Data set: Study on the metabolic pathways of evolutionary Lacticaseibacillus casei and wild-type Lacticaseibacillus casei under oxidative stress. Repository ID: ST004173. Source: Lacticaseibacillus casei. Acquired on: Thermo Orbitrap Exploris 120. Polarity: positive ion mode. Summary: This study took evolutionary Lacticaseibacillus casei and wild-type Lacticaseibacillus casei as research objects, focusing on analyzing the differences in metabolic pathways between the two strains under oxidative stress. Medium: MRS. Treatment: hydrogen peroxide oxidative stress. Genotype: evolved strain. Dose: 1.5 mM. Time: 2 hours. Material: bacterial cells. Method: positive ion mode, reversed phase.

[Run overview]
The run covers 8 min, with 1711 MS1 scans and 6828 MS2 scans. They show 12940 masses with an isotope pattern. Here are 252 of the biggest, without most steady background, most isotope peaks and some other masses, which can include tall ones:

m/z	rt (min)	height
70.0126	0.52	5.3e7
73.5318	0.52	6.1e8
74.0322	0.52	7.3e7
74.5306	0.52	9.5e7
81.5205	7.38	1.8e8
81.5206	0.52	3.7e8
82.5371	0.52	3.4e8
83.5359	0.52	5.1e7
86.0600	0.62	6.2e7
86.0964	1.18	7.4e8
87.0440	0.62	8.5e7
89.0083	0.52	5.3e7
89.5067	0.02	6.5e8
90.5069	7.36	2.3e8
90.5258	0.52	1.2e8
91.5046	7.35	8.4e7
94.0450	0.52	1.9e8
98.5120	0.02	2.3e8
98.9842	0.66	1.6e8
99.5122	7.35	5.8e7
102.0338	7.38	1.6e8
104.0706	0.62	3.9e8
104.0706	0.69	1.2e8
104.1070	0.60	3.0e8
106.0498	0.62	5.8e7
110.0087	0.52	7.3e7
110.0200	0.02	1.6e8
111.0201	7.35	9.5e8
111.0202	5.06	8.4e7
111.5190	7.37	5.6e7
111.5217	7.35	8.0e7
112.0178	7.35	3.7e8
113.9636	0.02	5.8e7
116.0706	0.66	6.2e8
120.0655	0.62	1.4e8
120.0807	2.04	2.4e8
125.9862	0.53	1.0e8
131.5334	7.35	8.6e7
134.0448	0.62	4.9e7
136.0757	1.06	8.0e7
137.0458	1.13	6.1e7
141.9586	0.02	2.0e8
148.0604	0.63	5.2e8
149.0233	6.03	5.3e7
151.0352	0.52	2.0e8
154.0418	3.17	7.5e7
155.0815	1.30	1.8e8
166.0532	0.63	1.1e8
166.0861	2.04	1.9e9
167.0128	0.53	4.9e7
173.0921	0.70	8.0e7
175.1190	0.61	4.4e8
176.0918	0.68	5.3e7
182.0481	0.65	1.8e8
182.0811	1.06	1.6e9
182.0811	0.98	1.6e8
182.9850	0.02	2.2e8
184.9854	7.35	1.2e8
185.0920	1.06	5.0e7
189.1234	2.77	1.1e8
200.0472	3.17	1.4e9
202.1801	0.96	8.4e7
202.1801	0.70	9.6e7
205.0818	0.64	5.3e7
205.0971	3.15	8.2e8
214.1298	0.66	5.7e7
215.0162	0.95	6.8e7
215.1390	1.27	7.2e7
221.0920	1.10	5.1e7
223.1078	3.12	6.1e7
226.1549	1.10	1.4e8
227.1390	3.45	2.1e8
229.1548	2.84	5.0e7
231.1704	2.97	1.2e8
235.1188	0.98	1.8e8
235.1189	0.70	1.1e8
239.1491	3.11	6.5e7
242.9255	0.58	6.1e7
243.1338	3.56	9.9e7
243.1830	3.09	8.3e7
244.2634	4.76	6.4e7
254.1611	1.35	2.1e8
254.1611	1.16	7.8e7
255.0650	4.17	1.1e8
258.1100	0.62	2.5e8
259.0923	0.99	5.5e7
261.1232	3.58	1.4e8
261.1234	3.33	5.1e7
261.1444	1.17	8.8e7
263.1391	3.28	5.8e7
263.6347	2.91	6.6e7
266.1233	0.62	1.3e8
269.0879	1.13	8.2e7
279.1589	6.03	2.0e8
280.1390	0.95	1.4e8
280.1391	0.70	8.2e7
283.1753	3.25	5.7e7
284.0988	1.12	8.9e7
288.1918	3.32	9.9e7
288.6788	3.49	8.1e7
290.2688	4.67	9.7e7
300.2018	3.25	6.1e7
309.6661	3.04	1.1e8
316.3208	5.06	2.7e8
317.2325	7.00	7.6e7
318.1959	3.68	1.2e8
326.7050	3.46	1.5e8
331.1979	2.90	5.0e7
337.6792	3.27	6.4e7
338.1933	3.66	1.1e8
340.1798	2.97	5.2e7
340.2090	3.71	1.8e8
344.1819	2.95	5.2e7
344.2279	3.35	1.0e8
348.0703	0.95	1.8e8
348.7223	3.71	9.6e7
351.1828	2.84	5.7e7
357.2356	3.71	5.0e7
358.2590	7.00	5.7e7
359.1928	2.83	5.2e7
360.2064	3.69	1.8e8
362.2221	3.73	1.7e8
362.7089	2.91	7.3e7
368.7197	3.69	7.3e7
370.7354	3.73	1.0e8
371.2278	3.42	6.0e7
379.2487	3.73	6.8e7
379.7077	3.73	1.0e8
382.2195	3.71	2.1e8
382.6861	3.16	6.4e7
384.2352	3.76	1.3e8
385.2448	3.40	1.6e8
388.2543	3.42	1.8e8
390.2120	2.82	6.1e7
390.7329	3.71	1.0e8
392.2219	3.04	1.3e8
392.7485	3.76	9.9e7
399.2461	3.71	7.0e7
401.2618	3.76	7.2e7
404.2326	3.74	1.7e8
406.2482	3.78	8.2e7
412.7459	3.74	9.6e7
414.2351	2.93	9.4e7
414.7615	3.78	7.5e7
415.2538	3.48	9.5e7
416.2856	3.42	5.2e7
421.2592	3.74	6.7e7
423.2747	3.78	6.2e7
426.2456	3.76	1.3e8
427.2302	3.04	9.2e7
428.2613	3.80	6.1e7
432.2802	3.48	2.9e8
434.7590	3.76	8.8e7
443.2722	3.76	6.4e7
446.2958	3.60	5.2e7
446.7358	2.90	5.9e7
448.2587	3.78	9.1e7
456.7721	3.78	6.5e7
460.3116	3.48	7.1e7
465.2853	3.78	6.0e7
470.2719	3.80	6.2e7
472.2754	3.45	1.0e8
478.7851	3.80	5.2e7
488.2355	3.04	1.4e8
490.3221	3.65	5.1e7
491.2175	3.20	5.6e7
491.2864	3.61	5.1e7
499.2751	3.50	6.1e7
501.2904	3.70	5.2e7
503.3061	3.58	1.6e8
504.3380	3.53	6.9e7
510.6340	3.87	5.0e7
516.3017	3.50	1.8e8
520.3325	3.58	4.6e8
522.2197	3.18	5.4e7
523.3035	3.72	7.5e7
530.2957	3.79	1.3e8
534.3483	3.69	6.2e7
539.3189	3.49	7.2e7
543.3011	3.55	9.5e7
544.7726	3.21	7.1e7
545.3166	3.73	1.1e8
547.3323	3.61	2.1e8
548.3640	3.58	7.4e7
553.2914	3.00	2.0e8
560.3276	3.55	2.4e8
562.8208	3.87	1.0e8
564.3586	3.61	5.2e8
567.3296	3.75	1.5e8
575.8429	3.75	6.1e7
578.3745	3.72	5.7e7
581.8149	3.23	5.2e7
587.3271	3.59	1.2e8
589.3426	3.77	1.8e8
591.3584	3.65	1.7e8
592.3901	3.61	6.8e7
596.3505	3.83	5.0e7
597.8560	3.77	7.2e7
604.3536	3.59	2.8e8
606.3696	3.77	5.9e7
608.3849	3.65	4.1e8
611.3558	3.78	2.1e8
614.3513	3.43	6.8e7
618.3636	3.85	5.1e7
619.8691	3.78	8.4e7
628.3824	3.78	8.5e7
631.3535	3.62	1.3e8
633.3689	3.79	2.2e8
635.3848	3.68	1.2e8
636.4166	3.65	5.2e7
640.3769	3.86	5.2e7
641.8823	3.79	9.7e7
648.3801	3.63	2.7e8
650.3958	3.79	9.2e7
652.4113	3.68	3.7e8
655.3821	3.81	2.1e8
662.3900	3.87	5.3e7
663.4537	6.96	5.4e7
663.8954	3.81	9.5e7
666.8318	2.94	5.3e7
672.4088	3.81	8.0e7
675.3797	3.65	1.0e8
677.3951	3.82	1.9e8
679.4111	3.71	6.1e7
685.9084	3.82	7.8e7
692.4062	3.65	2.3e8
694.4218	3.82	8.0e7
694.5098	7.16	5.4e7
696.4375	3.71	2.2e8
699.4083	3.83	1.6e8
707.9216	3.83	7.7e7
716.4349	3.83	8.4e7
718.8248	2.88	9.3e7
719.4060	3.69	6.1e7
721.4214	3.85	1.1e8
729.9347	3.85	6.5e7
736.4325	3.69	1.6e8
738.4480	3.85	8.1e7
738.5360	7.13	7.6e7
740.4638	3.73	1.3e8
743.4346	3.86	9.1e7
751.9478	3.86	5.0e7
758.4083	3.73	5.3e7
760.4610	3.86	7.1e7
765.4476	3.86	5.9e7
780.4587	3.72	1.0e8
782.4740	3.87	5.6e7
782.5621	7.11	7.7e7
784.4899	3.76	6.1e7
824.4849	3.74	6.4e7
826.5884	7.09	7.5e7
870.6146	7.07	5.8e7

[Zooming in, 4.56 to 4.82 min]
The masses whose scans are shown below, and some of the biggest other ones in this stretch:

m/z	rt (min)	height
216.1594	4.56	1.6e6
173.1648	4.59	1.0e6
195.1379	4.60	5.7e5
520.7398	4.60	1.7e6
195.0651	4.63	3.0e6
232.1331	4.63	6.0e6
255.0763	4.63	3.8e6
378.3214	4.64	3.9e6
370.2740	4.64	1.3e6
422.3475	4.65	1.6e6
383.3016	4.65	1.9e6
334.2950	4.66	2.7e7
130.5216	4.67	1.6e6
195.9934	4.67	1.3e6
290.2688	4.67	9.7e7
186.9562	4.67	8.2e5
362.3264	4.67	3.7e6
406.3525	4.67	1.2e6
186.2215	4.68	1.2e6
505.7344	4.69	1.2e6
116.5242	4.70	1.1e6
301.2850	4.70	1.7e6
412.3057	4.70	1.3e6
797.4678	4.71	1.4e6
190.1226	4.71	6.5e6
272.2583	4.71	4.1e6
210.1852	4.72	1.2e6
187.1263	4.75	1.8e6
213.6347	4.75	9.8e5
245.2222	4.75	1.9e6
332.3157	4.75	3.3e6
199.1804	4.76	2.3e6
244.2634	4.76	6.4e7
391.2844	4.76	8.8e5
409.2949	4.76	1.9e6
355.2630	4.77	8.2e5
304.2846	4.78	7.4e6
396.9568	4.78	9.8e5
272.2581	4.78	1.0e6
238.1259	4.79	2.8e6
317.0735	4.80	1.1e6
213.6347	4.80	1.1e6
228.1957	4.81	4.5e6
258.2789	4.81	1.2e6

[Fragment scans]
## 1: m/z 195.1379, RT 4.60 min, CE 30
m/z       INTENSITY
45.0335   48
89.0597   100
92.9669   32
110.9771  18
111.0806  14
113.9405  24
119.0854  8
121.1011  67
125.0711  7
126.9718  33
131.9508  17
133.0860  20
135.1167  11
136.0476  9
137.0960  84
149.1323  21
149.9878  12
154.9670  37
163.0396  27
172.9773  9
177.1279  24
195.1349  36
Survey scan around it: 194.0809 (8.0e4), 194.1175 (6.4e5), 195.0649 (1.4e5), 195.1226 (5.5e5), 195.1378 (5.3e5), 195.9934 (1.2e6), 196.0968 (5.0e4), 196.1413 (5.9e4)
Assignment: Likely formula C12H18O2 ([M+H]+, ion C12H19O2+). (p = 0.85) The spectrum may be mixed.

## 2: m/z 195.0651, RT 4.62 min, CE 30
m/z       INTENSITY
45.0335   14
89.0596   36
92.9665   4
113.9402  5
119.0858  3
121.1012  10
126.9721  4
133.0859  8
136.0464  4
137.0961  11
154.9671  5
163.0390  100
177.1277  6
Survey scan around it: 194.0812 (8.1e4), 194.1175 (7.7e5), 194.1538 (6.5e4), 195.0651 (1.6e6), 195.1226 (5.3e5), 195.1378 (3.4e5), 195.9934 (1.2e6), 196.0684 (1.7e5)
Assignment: Likely formula C10H10O4 ([M+H]+, ion C10H11O4+). (p = 1.00)

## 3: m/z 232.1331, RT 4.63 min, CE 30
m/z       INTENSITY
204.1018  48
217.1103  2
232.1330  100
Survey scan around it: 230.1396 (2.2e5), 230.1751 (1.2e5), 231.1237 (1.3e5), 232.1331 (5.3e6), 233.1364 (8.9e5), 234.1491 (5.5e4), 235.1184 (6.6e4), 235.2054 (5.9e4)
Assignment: The ion is C14H18NO2+. (p = 0.99)

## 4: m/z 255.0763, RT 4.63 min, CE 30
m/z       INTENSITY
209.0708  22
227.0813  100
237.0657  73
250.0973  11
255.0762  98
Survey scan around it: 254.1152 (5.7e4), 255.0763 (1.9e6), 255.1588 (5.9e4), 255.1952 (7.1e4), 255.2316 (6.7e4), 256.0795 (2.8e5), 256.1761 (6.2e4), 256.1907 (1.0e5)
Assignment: Likely formula C14H10N2O3 ([M+H]+, ion C14H11N2O3+). (p = 1.00).
Structure candidates for C14H10N2O3 [M+H]+, most likely first: 9H-Pyrido(3,4-b)indole-3-carboxylic acid, 1-acetyl-, CC(=O)c1nc(C(=O)O)cc2c1[nH]c1ccccc12 (18%); something else (82%)

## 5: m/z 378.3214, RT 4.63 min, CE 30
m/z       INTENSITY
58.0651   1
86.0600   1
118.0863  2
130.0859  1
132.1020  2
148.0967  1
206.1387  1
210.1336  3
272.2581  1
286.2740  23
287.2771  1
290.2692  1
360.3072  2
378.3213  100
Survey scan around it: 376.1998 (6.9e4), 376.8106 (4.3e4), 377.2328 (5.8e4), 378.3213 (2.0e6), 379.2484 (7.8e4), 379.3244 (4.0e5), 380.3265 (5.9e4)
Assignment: The ion is C20H44NO5+. (p = 0.97)

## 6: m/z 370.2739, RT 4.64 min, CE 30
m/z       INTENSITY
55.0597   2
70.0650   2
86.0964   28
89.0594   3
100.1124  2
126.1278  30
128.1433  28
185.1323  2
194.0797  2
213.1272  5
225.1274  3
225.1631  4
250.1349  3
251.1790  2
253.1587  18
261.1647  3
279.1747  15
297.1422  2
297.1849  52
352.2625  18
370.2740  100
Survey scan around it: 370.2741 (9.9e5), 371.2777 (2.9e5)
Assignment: Ion formula probably C24H36NO2+. (p = 0.76)

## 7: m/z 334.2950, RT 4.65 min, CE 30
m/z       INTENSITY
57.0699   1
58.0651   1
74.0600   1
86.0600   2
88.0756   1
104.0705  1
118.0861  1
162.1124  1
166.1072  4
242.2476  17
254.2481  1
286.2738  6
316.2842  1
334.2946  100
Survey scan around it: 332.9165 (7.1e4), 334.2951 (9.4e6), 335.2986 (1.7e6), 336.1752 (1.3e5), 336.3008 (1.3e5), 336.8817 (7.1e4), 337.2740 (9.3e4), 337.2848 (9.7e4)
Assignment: Likely formula C18H39NO4 ([M+H]+, ion C18H40NO4+). (p = 0.94). Class: Organonitrogen compounds.
Structure candidates for C18H39NO4 [M+H]+, most likely first: CCCCCCCCCCCC[N+]([O-])(CCO)CCOCCO (in silico) (12%); 3-[2,3-dihydroxypropyl(dodecyl)amino]propane-1,2-diol, CCCCCCCCCCCCN(CC(O)CO)CC(O)CO (11%); something else (77%)

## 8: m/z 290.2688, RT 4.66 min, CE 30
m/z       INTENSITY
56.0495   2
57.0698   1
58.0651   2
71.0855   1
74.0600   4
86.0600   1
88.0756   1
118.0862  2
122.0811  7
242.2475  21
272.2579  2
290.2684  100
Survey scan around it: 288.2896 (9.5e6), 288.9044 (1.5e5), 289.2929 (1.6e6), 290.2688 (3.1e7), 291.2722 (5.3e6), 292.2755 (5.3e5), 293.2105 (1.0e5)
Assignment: Assigned product ions: 242.2475 C15H32NO+, 122.0811 C4H12NO3+. Likely formula C16H35NO3 ([M+H]+, ion C16H36NO3+). (p = 0.90).
Structure candidates for C16H35NO3 [M+H]+, most likely first: N,N-bis(2-hydroxyethyl)dodecan-1-amine oxide, CCCCCCCCCCCC[N+]([O-])(CCO)CCO (49%); something else (51%)

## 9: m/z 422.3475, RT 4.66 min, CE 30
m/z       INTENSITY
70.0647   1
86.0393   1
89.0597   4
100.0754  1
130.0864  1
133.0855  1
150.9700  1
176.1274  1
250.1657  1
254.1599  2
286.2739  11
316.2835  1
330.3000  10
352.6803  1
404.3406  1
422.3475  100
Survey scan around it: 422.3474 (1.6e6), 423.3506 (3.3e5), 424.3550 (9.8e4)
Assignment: The ion is C22H48NO6+. (p = 0.97).
Structure candidates for C22H48NO6 [M]+, most likely first: CCCCCCCCCCCC[N+](CCOCCO)(CC(O)CO)CC(O)CO (in silico) (16%); something else (84%)

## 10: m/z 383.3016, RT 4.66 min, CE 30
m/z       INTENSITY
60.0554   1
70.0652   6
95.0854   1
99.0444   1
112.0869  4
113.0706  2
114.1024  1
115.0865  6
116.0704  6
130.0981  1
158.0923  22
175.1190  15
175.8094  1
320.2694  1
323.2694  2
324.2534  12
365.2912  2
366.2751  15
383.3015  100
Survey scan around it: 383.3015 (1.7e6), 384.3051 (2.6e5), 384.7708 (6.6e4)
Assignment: Likely formula C20H38N4O3 ([M+H]+, ion C20H39N4O3+). (p = 0.99) Class: Carboxylic acids and derivatives.

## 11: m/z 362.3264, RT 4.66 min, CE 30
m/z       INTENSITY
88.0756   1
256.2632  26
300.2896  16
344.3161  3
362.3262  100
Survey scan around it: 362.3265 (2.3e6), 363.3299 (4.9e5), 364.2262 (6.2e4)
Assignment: Likely formula C20H43NO4 ([M+H]+, ion C20H44NO4+). (p = 0.86).
Structure candidates for C20H43NO4 [M+H]+, most likely first: CCCCCCCCCCCCN(CCOCCO)CCOCCO (36%); something else (64%)

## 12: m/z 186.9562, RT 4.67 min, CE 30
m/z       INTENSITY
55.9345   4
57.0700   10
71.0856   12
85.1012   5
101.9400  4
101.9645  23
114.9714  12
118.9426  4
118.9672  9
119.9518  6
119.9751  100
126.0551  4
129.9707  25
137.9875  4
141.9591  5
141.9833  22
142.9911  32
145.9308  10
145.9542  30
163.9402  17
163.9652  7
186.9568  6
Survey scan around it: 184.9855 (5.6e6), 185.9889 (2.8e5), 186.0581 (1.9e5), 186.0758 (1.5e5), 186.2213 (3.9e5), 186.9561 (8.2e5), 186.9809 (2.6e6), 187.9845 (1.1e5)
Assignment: Reads as inorganic or metal-containing ion. (p = 0.80) The spectrum may be mixed.

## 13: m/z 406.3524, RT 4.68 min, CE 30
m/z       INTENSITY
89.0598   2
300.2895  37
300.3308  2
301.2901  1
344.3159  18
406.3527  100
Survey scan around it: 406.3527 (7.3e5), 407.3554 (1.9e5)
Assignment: Likely formula C22H47NO5 ([M+H]+, ion C22H48NO5+). (p = 0.94).
Structure candidates for C22H47NO5 [M+H]+, most likely first: CCCCCCCCCCCCN(CCOCCO)CCOCCOCCO (49%); something else (51%)

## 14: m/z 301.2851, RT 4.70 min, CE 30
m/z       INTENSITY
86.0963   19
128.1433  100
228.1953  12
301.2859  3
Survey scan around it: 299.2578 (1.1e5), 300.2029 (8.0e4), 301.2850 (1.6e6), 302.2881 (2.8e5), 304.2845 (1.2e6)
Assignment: Likely formula C17H36N2O2 ([M+H]+, ion C17H37N2O2+). (p = 0.97) Class: Carboxylic acids and derivatives.

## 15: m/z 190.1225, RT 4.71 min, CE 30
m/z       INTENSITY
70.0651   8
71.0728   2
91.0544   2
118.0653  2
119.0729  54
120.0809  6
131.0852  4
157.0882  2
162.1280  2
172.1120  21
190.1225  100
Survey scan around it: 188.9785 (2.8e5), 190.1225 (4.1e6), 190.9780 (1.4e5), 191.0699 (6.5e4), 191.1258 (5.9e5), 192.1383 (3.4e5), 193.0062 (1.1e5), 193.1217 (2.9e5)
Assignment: Assigned ions: 172.1120 C12H14N+, 131.0852 C10H11+, 120.0809 C8H10N+, 70.0651 C4H8N+. The ion is C12H16NO+. (p = 0.99).
Structure candidates for C12H17NO2 [M+H-H2O]+, most likely first: CC(=O)C(C)NCC(O)c1ccccc1 (in silico) (16%); something else (84%)

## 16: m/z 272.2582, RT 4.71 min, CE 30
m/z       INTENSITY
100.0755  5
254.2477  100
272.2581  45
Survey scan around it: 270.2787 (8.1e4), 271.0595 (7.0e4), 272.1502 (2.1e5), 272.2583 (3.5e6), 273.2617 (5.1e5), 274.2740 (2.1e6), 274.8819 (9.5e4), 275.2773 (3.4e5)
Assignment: The ion is C16H34NO2+. Possibly formed in the source. (p = 1.00)

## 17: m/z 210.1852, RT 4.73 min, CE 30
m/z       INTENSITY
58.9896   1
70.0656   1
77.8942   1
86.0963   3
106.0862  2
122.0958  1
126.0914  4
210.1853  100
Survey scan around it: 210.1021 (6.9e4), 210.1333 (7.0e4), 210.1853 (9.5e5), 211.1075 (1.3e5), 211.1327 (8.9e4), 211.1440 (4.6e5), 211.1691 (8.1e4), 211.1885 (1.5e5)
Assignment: The ion is C13H24NO+. (p = 0.94)

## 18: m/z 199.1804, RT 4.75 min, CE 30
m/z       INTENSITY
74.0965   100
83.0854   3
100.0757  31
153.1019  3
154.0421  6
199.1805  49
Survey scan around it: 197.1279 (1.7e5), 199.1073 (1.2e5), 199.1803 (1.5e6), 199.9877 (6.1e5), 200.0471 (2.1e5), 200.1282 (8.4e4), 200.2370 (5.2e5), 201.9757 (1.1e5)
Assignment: Assigned ions: 100.0757 C5H10NO+, 74.0965 C4H12N+. Likely formula C11H22N2O ([M+H]+, ion C11H23N2O+). (p = 0.95).
Structure candidates for C11H22N2O [M+H]+, most likely first: 3-cyclohexyl-1,1-diethylurea, CCN(CC)C(=O)NC1CCCCC1 (20%); something else (80%)

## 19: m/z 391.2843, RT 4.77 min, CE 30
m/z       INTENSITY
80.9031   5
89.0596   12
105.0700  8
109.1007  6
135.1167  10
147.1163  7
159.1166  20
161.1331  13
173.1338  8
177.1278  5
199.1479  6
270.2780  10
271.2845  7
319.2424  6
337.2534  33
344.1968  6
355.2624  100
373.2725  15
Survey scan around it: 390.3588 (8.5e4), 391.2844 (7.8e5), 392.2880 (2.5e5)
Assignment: Assigned product ions: 355.2624 C24H35O2+, 337.2534 C24H33O+, 161.1331 C12H17+, 159.1166 C12H15+. The ion is C24H39O4+. (p = 1.00)

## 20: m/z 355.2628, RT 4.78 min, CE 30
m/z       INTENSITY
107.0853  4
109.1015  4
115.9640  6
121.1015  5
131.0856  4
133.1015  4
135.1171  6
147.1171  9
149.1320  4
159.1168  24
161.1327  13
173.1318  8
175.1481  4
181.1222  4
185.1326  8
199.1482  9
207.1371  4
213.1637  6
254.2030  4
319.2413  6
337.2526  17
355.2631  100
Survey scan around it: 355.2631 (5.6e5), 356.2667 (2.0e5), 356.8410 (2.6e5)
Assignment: Comes out with scan 19, which has this ion among its fragments, so it may be a piece broken off in the ion source. Without that clue: Assigned ions: 337.2526 C24H33O+, 161.1327 C12H17+, 159.1168 C12H15+, 147.1171 C11H15+. The ion is C24H35O2+. Possibly formed in the source. (p = 1.00)

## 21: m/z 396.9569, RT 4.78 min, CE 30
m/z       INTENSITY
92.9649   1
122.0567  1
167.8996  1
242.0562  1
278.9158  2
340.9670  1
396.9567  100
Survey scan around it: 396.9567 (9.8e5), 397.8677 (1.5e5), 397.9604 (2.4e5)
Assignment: Reads as inorganic or metal-containing ion. (p = 0.65)

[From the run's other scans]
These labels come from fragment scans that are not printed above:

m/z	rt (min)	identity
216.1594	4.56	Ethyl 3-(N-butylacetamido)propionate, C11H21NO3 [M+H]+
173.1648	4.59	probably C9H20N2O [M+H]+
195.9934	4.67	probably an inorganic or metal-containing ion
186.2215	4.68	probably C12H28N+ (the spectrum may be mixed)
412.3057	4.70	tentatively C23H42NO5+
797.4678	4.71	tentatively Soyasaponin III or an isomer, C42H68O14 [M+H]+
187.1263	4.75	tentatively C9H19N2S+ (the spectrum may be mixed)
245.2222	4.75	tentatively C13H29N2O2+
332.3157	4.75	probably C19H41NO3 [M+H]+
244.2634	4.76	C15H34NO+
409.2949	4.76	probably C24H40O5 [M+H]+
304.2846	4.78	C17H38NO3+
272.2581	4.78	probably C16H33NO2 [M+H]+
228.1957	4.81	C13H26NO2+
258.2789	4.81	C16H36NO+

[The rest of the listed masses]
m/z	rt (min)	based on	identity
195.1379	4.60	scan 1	probably C12H18O2 [M+H]+ (the spectrum may be mixed)
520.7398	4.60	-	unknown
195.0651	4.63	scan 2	probably C10H10O4 [M+H]+
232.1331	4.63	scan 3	C14H18NO2+
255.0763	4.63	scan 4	probably C14H10N2O3 [M+H]+
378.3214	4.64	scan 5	C20H44NO5+
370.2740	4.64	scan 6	tentatively C24H36NO2+
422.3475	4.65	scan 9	C22H48NO6+
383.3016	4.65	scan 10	probably C20H38N4O3 [M+H]+
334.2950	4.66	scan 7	probably C18H39NO4 [M+H]+
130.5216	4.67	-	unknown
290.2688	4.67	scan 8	probably C16H35NO3 [M+H]+
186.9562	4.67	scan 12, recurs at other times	probably an inorganic or metal-containing ion (perhaps background, or a peak's tail)
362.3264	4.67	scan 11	probably C20H43NO4 [M+H]+
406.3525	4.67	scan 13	probably C22H47NO5 [M+H]+
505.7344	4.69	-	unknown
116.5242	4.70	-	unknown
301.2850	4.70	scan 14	probably C17H36N2O2 [M+H]+
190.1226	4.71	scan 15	C12H16NO+
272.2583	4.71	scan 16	C16H34NO2+
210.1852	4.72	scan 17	C13H24NO+
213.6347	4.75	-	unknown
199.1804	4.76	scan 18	probably C11H22N2O [M+H]+
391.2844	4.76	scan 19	C24H39O4+
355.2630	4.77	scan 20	C24H35O2+
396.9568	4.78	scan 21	probably an inorganic or metal-containing ion
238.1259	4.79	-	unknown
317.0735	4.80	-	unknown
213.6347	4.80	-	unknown